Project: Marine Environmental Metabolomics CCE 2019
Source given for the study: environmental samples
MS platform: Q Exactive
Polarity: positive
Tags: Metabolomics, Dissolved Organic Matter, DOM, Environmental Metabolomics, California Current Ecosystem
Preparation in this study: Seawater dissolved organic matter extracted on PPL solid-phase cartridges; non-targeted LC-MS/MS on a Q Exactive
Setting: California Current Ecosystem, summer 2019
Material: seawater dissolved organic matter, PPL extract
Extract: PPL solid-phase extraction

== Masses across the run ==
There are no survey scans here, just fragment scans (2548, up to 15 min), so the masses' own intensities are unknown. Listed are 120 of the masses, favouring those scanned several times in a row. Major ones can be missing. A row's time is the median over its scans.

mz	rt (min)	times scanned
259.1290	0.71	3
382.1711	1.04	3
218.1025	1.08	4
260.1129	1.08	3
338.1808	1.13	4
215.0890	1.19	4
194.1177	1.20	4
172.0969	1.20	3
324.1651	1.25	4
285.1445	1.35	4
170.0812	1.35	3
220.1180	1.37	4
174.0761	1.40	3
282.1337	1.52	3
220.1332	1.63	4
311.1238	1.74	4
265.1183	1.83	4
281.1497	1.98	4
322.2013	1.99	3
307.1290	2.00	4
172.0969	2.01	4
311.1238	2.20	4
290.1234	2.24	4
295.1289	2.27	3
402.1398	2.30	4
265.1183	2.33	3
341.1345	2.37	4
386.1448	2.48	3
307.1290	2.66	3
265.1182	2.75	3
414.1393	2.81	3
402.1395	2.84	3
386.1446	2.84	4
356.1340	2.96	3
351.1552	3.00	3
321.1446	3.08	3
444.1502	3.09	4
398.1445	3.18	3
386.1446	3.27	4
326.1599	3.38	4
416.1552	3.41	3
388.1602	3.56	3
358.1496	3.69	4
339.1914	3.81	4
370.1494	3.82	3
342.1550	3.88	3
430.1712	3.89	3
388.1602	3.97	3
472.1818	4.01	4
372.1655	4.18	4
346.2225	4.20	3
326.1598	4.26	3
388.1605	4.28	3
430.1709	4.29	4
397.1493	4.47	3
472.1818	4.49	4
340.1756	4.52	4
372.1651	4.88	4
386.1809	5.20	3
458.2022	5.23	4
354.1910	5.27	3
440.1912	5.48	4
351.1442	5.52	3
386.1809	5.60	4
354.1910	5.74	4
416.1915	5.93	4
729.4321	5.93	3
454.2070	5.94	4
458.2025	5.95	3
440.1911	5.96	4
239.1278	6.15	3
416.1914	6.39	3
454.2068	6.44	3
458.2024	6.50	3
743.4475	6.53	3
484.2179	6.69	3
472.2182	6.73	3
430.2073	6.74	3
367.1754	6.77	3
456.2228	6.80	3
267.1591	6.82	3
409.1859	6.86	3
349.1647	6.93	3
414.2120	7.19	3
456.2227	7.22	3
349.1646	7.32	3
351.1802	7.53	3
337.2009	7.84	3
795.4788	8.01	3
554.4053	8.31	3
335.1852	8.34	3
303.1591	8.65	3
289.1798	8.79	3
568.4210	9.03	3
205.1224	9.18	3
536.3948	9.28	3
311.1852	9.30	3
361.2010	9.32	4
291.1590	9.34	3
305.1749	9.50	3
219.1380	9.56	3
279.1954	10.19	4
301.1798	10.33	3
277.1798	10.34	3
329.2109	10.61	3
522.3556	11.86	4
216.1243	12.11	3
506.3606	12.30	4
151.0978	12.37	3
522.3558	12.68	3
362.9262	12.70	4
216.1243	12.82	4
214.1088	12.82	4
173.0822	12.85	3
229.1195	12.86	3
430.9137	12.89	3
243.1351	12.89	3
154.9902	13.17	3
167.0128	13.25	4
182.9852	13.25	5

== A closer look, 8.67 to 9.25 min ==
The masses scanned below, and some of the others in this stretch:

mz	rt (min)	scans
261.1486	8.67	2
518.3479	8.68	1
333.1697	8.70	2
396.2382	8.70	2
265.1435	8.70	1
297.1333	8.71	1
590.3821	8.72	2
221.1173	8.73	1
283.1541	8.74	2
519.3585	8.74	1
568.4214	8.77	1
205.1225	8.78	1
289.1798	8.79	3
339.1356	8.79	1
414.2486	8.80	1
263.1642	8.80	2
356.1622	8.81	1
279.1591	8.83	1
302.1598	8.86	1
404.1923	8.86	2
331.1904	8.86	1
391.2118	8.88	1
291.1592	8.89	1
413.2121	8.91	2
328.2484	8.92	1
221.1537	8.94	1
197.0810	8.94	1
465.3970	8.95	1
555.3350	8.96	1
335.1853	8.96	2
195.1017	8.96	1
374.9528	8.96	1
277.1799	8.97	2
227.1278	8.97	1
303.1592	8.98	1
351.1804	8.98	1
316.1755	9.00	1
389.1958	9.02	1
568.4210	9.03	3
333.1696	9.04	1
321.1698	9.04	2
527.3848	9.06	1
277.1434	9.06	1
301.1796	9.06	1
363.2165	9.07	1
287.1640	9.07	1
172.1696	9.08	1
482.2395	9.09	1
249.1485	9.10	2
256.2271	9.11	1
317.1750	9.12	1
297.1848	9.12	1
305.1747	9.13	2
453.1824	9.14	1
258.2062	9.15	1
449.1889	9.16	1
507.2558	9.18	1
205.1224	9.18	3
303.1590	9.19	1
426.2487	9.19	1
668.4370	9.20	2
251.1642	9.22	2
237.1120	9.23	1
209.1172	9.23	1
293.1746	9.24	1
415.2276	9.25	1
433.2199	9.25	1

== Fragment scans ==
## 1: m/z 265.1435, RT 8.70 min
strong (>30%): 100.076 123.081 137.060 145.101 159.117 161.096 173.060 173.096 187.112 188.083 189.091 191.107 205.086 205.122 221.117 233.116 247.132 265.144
The ion is C15H21O4+. (p = 1.00).
Peaks:
  265.144 precursor
  221.117 C13H17O3+ (C2H4O lost)
  205.122 C13H17O2+ (C2H4O2 lost)
  205.086 C12H13O3+ (C3H8O lost)
  191.107 C12H15O2+ (C3H6O2 lost)
  189.091 C12H13O2+ (C3H8O2 lost)
  188.083 C12H12O2+•
  187.112 C13H15O+ (C2H6O3 lost)
  173.096 C12H13O+ (C3H8O3 lost)
  161.096 C11H13O+ (C4H8O3 lost)
  159.117 C12H15+ (C3H6O4 lost)
  137.060 C8H9O2+ (C7H12O2 lost)
  123.081 C8H11O+ (C7H10O3 lost)

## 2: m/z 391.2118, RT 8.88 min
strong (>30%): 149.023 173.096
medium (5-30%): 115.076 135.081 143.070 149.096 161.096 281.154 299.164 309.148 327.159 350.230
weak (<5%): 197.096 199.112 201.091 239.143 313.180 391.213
The ion is C22H31O6+. (p = 0.99).
Peaks:
  391.213 precursor
  281.154 C19H21O2+
  239.143 C17H19O+ (C5H12O5 lost)
  201.091 C13H13O2+ (C9H18O4 lost)
  199.112 C14H15O+ (C8H16O5 lost)
  197.096 C14H13O+ (C8H18O5 lost)
  173.096 C12H13O+
  161.096 C11H13O+
  149.096 C10H13O+
  149.023 C8H5O3+
  143.070 C7H11O3+
  135.081 C9H11O+
  115.076 C6H11O2+

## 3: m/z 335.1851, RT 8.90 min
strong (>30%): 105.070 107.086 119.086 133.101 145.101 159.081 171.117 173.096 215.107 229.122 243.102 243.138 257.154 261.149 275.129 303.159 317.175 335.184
The ion is C19H27O5+. (p = 1.00).
Peaks:
  335.184 precursor
  317.175 C19H25O4+ (H2O lost)
  303.159 C18H23O4+ (CH4O lost)
  275.129 C16H19O4+ (C3H8O lost)
  261.149 C16H21O3+ (C3H6O2 lost)
  257.154 C17H21O2+ (C2H6O3 lost)
  243.138 C16H19O2+ (C3H8O3 lost)
  229.122 C15H17O2+ (C4H10O3 lost)
  215.107 C14H15O2+ (C5H12O3 lost)
  173.096 C12H13O+ (C7H14O4 lost)
  171.117 C13H15+ (C6H12O5 lost)
  159.081 C11H11O+ (C8H16O4 lost)
  119.086 C9H11+
  107.086 C8H11+
  105.070 C8H9+

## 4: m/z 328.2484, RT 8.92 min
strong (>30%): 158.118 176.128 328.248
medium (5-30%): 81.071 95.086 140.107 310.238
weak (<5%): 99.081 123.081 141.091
[M+H]+ of C18H33NO4; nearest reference CC(C)CC1NC(=O)CCCCCCCC(C)OC(=O)CC1O, or a close isomer.
Peaks:
  328.248 precursor
  310.238 C18H32NO3+ (H2O lost)
  176.128 C8H18NO3+ (C10H16O lost)
  158.118 C8H16NO2+ (C10H18O2 lost)
  140.107 C8H14NO+ (C10H20O3 lost)
  123.081 C8H11O+

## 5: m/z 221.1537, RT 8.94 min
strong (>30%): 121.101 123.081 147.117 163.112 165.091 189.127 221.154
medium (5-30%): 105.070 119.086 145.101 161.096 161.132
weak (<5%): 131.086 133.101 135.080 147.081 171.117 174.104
The ion is C14H21O2+. (p = 1.00).
Peaks:
  221.154 precursor
  189.127 C13H17O+ (CH4O lost)
  171.117 C13H15+
  165.091 C10H13O2+ (C4H8 lost)
  163.112 C11H15O+ (C3H6O lost)
  161.132 C12H17+ (C2H4O2 lost)
  161.096 C11H13O+ (C3H8O lost)
  147.117 C11H15+ (C3H6O2 lost)
  147.081 C10H11O+ (C4H10O lost)
  135.080 C9H11O+ (C5H10O lost)
  131.086 C10H11+ (C4H10O2 lost)
  123.081 C8H11O+ (C6H10O lost)
  121.101 C9H13+ (C5H8O2 lost)
  119.086 C9H11+ (C5H10O2 lost)
  105.070 C8H9+ (C6H12O2 lost)

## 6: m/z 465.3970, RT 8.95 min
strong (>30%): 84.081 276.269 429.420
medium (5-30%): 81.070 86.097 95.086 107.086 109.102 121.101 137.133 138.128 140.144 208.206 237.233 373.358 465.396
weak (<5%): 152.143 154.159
Precursor loses HCl to 429.420. By mass alone: 140.144 C9H18N+, 138.128 C9H16N+, 137.133 C10H17+, 121.101 C9H13+, 109.102 C8H13+, 107.086 C8H11+, 95.086 C7H11+, 86.097 C5H12N+, 84.081 C5H10N+, 81.070 C6H9+. Possible markers: 84.081 (lysine or pipecolate immonium).

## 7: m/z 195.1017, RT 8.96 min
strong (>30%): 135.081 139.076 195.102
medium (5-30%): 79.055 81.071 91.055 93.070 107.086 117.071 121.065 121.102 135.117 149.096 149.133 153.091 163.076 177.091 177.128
The ion is C11H15O3+. (p = 0.99).
Peaks:
  195.102 precursor
  177.091 C11H13O2+ (H2O lost)
  163.076 C10H11O2+ (CH4O lost)
  153.091 C9H13O2+ (C2H2O lost)
  149.096 C10H13O+ (CH2O2 lost)
  139.076 C8H11O2+ (C3H4O lost)
  135.081 C9H11O+ (C2H4O2 lost)
  121.102 C9H13+ (C2H2O3 lost)
  121.065 C8H9O+ (C3H6O2 lost)
  117.071 C9H9+ (C2H6O3 lost)
  107.086 C8H11+ (C3H4O3 lost)
  93.070 C7H9+ (C4H6O3 lost)
  91.055 C7H7+ (C4H8O3 lost)
  81.071 C6H9+ (C5H6O3 lost)
  79.055 C6H7+ (C5H8O3 lost)

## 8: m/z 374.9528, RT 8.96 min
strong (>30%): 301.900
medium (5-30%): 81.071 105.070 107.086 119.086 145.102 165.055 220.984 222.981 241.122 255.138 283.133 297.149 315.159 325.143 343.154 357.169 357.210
By mass alone: 119.086 C9H11+, 107.086 C8H11+, 105.070 C8H9+, 81.071 C6H9+.

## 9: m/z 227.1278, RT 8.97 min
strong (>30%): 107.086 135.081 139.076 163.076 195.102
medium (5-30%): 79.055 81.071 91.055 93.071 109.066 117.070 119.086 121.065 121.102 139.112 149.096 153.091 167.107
Ion C12H19O4+, likely [M+H]+ of C12H18O4; structure open. (p = 0.86).
Peaks:
  195.102 C11H15O3+ (CH4O lost)
  167.107 C10H15O2+ (C2H4O2 lost)
  163.076 C10H11O2+
  153.091 C9H13O2+ (C3H6O2 lost)
  149.096 C10H13O+ (C2H6O3 lost)
  139.112 C9H15O+ (C3H4O3 lost)
  139.076 C8H11O2+ (C4H8O2 lost)
  135.081 C9H11O+ (C3H8O3 lost)
  121.102 C9H13+ (C3H6O4 lost)
  121.065 C8H9O+ (C4H10O3 lost)
  119.086 C9H11+ (C3H8O4 lost)
  117.070 C9H9+
  109.066 C7H9O+ (C5H10O3 lost)
  107.086 C8H11+ (C4H8O4 lost)
  93.071 C7H9+ (C5H10O4 lost)
  91.055 C7H7+ (C5H12O4 lost)
  81.071 C6H9+ (C6H10O4 lost)
  79.055 C6H7+ (C6H12O4 lost)

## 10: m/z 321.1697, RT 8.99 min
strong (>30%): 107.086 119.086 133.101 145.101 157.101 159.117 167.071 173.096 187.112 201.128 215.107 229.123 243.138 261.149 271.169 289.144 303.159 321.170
The ion is C18H25O5+. (p = 0.99).
Peaks:
  321.170 precursor
  303.159 C18H23O4+ (H2O lost)
  289.144 C17H21O4+ (CH4O lost)
  261.149 C16H21O3+ (C2H4O2 lost)
  243.138 C16H19O2+ (C2H6O3 lost)
  229.123 C15H17O2+ (C3H8O3 lost)
  215.107 C14H15O2+ (C4H10O3 lost)
  201.128 C14H17O+ (C4H8O4 lost)
  187.112 C13H15O+ (C5H10O4 lost)
  173.096 C12H13O+ (C6H12O4 lost)
  167.071 C9H11O3+ (C9H14O2 lost)
  159.117 C12H15+ (C6H10O5 lost)
  157.101 C12H13+ (C6H12O5 lost)
  119.086 C9H11+
  107.086 C8H11+

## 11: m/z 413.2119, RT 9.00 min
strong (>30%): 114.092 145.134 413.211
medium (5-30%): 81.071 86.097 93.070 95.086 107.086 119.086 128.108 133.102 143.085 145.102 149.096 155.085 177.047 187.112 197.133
By mass alone: 149.096 C10H13O+, 145.134 C7H17N2O+, 128.108 C7H14NO+, 119.086 C9H11+, 114.092 C6H12NO+, 107.086 C8H11+, 95.086 C7H11+, 93.070 C7H9+, 86.097 C5H12N+, 81.071 C6H9+. Possible markers: 86.097 (leucine or isoleucine immonium).

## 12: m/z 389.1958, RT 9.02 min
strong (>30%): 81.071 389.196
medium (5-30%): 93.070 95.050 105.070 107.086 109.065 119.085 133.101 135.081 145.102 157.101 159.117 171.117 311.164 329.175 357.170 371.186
The ion is C22H29O6+. (p = 1.00).
Peaks:
  389.196 precursor
  371.186 C22H27O5+ (H2O lost)
  357.170 C21H25O5+ (CH4O lost)
  329.175 C20H25O4+ (C2H4O2 lost)
  311.164 C20H23O3+ (C2H6O3 lost)
  171.117 C13H15+
  159.117 C12H15+
  157.101 C12H13+
  135.081 C9H11O+
  119.085 C9H11+
  109.065 C7H9O+
  107.086 C8H11+
  105.070 C8H9+
  95.050 C6H7O+
  93.070 C7H9+
  81.071 C6H9+

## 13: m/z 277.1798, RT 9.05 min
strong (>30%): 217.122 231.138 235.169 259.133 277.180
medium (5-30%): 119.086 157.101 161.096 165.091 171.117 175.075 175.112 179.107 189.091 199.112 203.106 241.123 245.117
The ion is C17H25O3+. (p = 0.99).
Peaks:
  277.180 precursor
  235.169 C15H23O2+ (C2H2O lost)
  231.138 C15H19O2+ (C2H6O lost)
  217.122 C14H17O2+ (C3H8O lost)
  203.106 C13H15O2+ (C4H10O lost)
  199.112 C14H15O+
  189.091 C12H13O2+ (C5H12O lost)
  179.107 C11H15O2+ (C6H10O lost)
  175.112 C12H15O+ (C5H10O2 lost)
  175.075 C11H11O2+ (C6H14O lost)
  171.117 C13H15+ (C4H10O3 lost)
  165.091 C10H13O2+ (C7H12O lost)
  161.096 C11H13O+ (C6H12O2 lost)
  157.101 C12H13+ (C5H12O3 lost)
  119.086 C9H11+ (C8H14O3 lost)

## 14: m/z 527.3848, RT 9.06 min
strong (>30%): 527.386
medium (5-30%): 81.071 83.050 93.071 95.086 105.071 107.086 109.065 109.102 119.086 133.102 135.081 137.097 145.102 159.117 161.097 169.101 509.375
Ion formula probably C32H51N2O4+. A better scan would help confirm this. (p = 0.80).
Peaks:
  527.386 precursor
  509.375 C32H49N2O3+ (H2O lost)
  169.101 C13H13+
  161.097 C11H13O+
  159.117 C12H15+
  137.097 C9H13O+
  135.081 C9H11O+
  119.086 C9H11+
  109.102 C8H13+
  109.065 C7H9O+
  107.086 C8H11+
  105.071 C8H9+
  95.086 C7H11+
  93.071 C7H9+
  83.050 C5H7O+
  81.071 C6H9+

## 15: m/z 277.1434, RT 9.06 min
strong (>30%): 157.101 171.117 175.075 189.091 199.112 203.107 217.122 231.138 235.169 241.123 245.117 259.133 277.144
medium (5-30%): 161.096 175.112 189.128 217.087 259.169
The ion is C16H21O4+. (p = 1.00).
Peaks:
  277.144 precursor
  259.133 C16H19O3+ (H2O lost)
  245.117 C15H17O3+ (CH4O lost)
  241.123 C16H17O2+ (2 H2O lost)
  231.138 C15H19O2+ (CH2O2 lost)
  217.122 C14H17O2+ (C2H4O2 lost)
  217.087 C13H13O3+ (C3H8O lost)
  203.107 C13H15O2+ (C3H6O2 lost)
  199.112 C14H15O+ (C2H6O3 lost)
  189.128 C13H17O+ (C3H4O3 lost)
  189.091 C12H13O2+ (C4H8O2 lost)
  175.112 C12H15O+ (C4H6O3 lost)
  175.075 C11H11O2+ (C5H10O2 lost)
  171.117 C13H15+ (C3H6O4 lost)
  161.096 C11H13O+ (C5H8O3 lost)
  157.101 C12H13+ (C4H8O4 lost)

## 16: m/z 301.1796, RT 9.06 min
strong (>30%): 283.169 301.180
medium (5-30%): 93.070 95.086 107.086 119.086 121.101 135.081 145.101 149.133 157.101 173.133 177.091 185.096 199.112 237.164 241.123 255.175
The ion is C19H25O3+. (p = 1.00).
Peaks:
  301.180 precursor
  255.175 C18H23O+ (CH2O2 lost)
  241.123 C16H17O2+ (C3H8O lost)
  237.164 C18H21+ (CH2O2 + H2O lost)
  199.112 C14H15O+ (C5H10O2 lost)
  185.096 C13H13O+ (C6H12O2 lost)
  177.091 C11H13O2+ (C8H12O lost)
  173.133 C13H17+ (C6H8O3 lost)
  157.101 C12H13+ (C7H12O3 lost)
  149.133 C11H17+ (C8H8O3 lost)
  135.081 C9H11O+ (C10H14O2 lost)
  121.101 C9H13+ (C10H12O3 lost)
  119.086 C9H11+ (C10H14O3 lost)
  107.086 C8H11+ (C11H14O3 lost)
  95.086 C7H11+
  93.070 C7H9+

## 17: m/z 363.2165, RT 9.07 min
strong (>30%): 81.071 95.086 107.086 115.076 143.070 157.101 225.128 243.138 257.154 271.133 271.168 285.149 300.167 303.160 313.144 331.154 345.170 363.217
The ion is C21H31O5+. (p = 1.00).
Peaks:
  363.217 precursor
  303.160 C18H23O4+ (C3H8O lost)
  285.149 C18H21O3+
  257.154 C17H21O2+ (C4H10O3 lost)
  243.138 C16H19O2+ (C5H12O3 lost)
  157.101 C12H13+
  143.070 C7H11O3+
  115.076 C6H11O2+
  107.086 C8H11+
  95.086 C7H11+
  81.071 C6H9+

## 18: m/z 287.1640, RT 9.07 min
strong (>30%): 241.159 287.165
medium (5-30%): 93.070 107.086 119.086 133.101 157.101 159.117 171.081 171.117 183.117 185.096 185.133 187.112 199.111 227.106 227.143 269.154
The ion is C18H23O3+. (p = 1.00).
Peaks:
  287.165 precursor
  269.154 C18H21O2+ (H2O lost)
  241.159 C17H21O+ (CH2O2 lost)
  227.143 C16H19O+ (C2H4O2 lost)
  199.111 C14H15O+ (C4H8O2 lost)
  187.112 C13H15O+ (C5H8O2 lost)
  185.133 C14H17+ (C4H6O3 lost)
  185.096 C13H13O+ (C5H10O2 lost)
  183.117 C14H15+ (C4H8O3 lost)
  171.117 C13H15+ (C5H8O3 lost)
  171.081 C12H11O+ (C6H12O2 lost)
  159.117 C12H15+ (C6H8O3 lost)
  157.101 C12H13+ (C6H10O3 lost)
  119.086 C9H11+ (C9H12O3 lost)
  107.086 C8H11+ (C10H12O3 lost)
  93.070 C7H9+ (C11H14O3 lost)

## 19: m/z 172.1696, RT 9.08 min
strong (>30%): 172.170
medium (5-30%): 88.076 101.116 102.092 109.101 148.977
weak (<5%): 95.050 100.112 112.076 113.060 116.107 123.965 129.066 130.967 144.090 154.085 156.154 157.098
Ion C10H22NO+, likely [M+H]+ of C10H21NO; structure open. (p = 0.90).
Possible structures for C10H21NO [M+H]+ (probability):
  Decanamide, CCCCCCCCCC(N)=O (0.12)
  N,N-Dimethyloctanamide, CCCCCCCC(=O)N(C)C (0.07)
  none of these (0.81)
Peaks:
  172.170 precursor
  116.107 C6H14NO+ (C4H8 lost)
  109.101 C8H13+
  102.092 C5H12NO+ (C5H10 lost)
  100.112 C6H14N+ (C4H8O lost)
  88.076 C4H10NO+ (C6H12 lost)

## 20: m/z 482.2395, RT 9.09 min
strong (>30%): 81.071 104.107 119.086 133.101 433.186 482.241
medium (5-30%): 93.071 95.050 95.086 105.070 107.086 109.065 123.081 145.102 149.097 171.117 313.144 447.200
Ion formula probably C24H36NO9+. A better scan would help confirm this. (p = 0.82).
Peaks:
  482.241 precursor
  433.186 C23H29O8+
  171.117 C13H15+
  149.097 C10H13O+
  123.081 C8H11O+
  119.086 C9H11+
  109.065 C7H9O+
  107.086 C8H11+
  105.070 C8H9+
  95.086 C7H11+
  95.050 C6H7O+
  93.071 C7H9+
  81.071 C6H9+

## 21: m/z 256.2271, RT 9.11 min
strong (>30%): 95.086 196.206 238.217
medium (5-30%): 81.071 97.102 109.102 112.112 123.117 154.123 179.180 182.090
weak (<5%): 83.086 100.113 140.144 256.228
The ion is C15H30NO2+. (p = 1.00).
Peaks:
  256.228 precursor
  238.217 C15H28NO+ (H2O lost)
  196.206 C13H26N+ (C2H4O2 lost)
  179.180 C13H23+ (C2H7NO2 lost)
  154.123 C9H16NO+ (C6H14O lost)
  140.144 C9H18N+ (C6H12O2 lost)
  123.117 C9H15+ (C6H15NO2 lost)
  112.112 C7H14N+ (C8H16O2 lost)
  109.102 C8H13+ (C7H17NO2 lost)
  100.113 C6H14N+ (C9H16O2 lost)
  97.102 C7H13+ (C8H17NO2 lost)
  95.086 C7H11+ (C8H19NO2 lost)
  81.071 C6H9+ (C9H21NO2 lost)

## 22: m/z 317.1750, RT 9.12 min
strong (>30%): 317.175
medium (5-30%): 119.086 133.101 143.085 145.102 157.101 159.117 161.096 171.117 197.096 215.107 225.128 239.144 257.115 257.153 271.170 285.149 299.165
Ion C19H25O4+, likely [M+H]+ of C19H24O4; structure open. (p = 0.72).
Peaks:
  317.175 precursor
  299.165 C19H23O3+ (H2O lost)
  285.149 C18H21O3+ (CH4O lost)
  271.170 C18H23O2+ (CH2O2 lost)
  239.144 C17H19O+ (C2H6O3 lost)
  225.128 C16H17O+ (C3H8O3 lost)
  215.107 C14H15O2+ (C5H10O2 lost)
  197.096 C14H13O+ (C5H12O3 lost)
  171.117 C13H15+ (C6H10O4 lost)
  161.096 C11H13O+ (C8H12O3 lost)
  159.117 C12H15+ (C7H10O4 lost)
  157.101 C12H13+ (C7H12O4 lost)
  143.085 C11H11+ (C8H14O4 lost)
  119.086 C9H11+ (C10H14O4 lost)

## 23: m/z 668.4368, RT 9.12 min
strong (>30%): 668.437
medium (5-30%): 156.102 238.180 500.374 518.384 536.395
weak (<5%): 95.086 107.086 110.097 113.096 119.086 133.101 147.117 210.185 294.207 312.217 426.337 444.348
Ion formula probably C36H62NO10+. (p = 0.75).
Peaks:
  668.437 precursor
  536.395 C31H54NO6+ (C5H8O4 lost)
  518.384 C31H52NO5+ (C5H10O5 lost)
  500.374 C31H50NO4+ (C5H12O6 lost)
  444.348 C28H46NO3+
  426.337 C28H44NO2+
  312.217 C17H30NO4+
  294.207 C17H28NO3+
  238.180 C14H24NO2+
  156.102 C8H14NO2+
  147.117 C11H15+
  119.086 C9H11+
  113.096 C7H13O+
  110.097 C7H12N+
  107.086 C8H11+
  95.086 C7H11+

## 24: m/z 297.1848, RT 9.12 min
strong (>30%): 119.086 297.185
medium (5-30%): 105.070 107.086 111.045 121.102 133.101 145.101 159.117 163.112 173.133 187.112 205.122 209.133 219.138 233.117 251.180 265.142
The ion is C20H25O2+. (p = 1.00).
Peaks:
  297.185 precursor
  251.180 C19H23+ (CH2O2 lost)
  209.133 C16H17+ (C4H8O2 lost)
  205.122 C13H17O2+ (C7H8 lost)
  187.112 C13H15O+ (C7H10O lost)
  173.133 C13H17+ (C7H8O2 lost)
  163.112 C11H15O+ (C9H10O lost)
  159.117 C12H15+ (C8H10O2 lost)
  121.102 C9H13+ (C11H12O2 lost)
  119.086 C9H11+ (C11H14O2 lost)
  111.045 C6H7O2+ (C14H18 lost)
  107.086 C8H11+ (C12H14O2 lost)
  105.070 C8H9+ (C12H16O2 lost)

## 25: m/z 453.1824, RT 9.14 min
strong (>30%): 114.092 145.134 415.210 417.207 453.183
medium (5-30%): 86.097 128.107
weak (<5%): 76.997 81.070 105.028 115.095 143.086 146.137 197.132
Precursor loses HCl to 417.207. By mass alone: 145.134 C7H17N2O+, 128.107 C7H14NO+, 114.092 C6H12NO+, 86.097 C5H12N+. Possible markers: 86.097 (leucine or isoleucine immonium).

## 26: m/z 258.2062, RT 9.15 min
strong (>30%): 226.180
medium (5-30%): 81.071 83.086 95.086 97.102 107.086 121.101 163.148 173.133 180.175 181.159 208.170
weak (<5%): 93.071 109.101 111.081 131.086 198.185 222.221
The ion is C14H28NO3+. (p = 1.00).
Peaks:
  226.180 C13H24NO2+ (CH4O lost)
  208.170 C13H22NO+
  198.185 C12H24NO+ (C2H4O2 lost)
  181.159 C12H21O+ (C2H7NO2 lost)
  180.175 C12H22N+ (C2H6O3 lost)
  173.133 C13H17+
  163.148 C12H19+
  131.086 C10H11+
  121.101 C9H13+
  109.101 C8H13+ (C6H15NO3 lost)
  107.086 C8H11+
  97.102 C7H13+ (C7H15NO3 lost)
  95.086 C7H11+ (C7H17NO3 lost)
  83.086 C6H11+ (C8H17NO3 lost)
  81.071 C6H9+ (C8H19NO3 lost)

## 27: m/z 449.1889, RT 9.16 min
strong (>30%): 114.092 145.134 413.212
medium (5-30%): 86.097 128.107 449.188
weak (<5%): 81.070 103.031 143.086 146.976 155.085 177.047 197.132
By mass alone: 145.134 C7H17N2O+, 128.107 C7H14NO+, 114.092 C6H12NO+, 86.097 C5H12N+. Possible markers: 86.097 (leucine or isoleucine immonium).

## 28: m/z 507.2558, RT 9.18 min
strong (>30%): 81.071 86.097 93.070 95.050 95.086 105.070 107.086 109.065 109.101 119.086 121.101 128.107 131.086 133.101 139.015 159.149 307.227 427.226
By mass alone: 159.149 C8H19N2O+, 131.086 C10H11+, 128.107 C7H14NO+, 121.101 C9H13+, 119.086 C9H11+, 109.101 C8H13+, 109.065 C7H9O+, 107.086 C8H11+, 105.070 C8H9+, 95.086 C7H11+, 95.050 C6H7O+, 93.070 C7H9+, 86.097 C5H12N+, 81.071 C6H9+. Possible markers: 86.097 (leucine or isoleucine immonium).

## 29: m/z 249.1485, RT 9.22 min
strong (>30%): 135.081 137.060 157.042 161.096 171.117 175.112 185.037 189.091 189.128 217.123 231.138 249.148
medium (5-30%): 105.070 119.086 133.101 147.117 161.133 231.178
The ion is C15H21O3+. (p = 1.00).
Peaks:
  249.148 precursor
  231.138 C15H19O2+ (H2O lost)
  217.123 C14H17O2+ (CH4O lost)
  189.128 C13H17O+ (C2H4O2 lost)
  189.091 C12H13O2+ (C3H8O lost)
  175.112 C12H15O+ (C3H6O2 lost)
  171.117 C13H15+ (C2H6O3 lost)
  161.133 C12H17+ (C3H4O3 lost)
  161.096 C11H13O+ (C4H8O2 lost)
  147.117 C11H15+ (C4H6O3 lost)
  137.060 C8H9O2+ (C7H12O lost)
  135.081 C9H11O+ (C6H10O2 lost)
  119.086 C9H11+ (C6H10O3 lost)
  105.070 C8H9+ (C7H12O3 lost)

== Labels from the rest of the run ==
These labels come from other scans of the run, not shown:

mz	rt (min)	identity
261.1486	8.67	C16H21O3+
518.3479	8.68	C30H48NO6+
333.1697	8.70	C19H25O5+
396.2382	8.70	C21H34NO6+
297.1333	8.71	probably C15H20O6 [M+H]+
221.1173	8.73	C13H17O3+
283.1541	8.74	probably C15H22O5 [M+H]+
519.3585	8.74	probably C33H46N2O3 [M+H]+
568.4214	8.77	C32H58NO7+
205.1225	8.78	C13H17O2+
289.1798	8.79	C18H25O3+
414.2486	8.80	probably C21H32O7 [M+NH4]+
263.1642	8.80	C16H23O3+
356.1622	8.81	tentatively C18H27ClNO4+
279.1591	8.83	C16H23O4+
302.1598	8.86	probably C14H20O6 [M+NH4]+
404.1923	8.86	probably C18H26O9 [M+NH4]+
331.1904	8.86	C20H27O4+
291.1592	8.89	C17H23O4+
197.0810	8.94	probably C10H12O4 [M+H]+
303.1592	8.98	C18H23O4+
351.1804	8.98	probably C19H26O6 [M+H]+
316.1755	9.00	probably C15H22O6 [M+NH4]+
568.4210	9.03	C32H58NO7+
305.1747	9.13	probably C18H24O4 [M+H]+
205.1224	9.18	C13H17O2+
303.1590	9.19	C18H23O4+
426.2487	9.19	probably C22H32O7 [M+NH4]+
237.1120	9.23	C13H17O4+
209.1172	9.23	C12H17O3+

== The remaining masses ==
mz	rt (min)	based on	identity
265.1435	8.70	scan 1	C15H21O4+
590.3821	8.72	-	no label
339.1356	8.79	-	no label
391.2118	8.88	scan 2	C22H31O6+
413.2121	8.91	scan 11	no label
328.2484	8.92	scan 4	tentatively CC(C)CC1NC(=O)CCCCCCCC(C)OC(=O)CC1O or an isomer, C18H33NO4 [M+H]+
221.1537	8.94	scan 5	C14H21O2+
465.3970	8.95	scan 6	no label
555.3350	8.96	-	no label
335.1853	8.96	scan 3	C19H27O5+
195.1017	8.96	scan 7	C11H15O3+
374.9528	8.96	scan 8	no label
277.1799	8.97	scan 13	C17H25O3+
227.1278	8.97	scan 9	probably C12H18O4 [M+H]+
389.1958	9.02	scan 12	C22H29O6+
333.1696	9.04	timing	probably [M+H-H2O]+ of the molecule that gives 351.1804 (C19H26O6)
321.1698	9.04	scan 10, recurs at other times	C18H25O5+ (perhaps background, or a peak's tail)
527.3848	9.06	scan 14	tentatively C32H51N2O4+
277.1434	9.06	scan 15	C16H21O4+
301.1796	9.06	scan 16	C19H25O3+
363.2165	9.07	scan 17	C21H31O5+
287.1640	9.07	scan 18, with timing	probably [M+H-H2O]+ of the molecule that gives 305.1747 (C18H24O4)
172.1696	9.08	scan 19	probably C10H21NO [M+H]+
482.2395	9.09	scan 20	tentatively C24H36NO9+
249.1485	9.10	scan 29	C15H21O3+
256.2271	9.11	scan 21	C15H30NO2+
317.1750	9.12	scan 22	probably C19H24O4 [M+H]+
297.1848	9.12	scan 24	C20H25O2+
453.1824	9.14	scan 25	no label
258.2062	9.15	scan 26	C14H28NO3+
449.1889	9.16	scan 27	no label
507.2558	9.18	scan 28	no label
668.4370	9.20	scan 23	tentatively C36H62NO10+
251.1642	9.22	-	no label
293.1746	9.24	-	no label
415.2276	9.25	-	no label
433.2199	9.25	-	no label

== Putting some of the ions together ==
- At 8.98 min, 2 masses probably come from one molecule, C19H26O6: 351.1804 [M+H]+ and 333.1696 [M+H-H2O]+.
- At 9.13 min, 2 masses probably come from one molecule, C18H24O4: 305.1747 [M+H]+ and 287.1640 [M+H-H2O]+.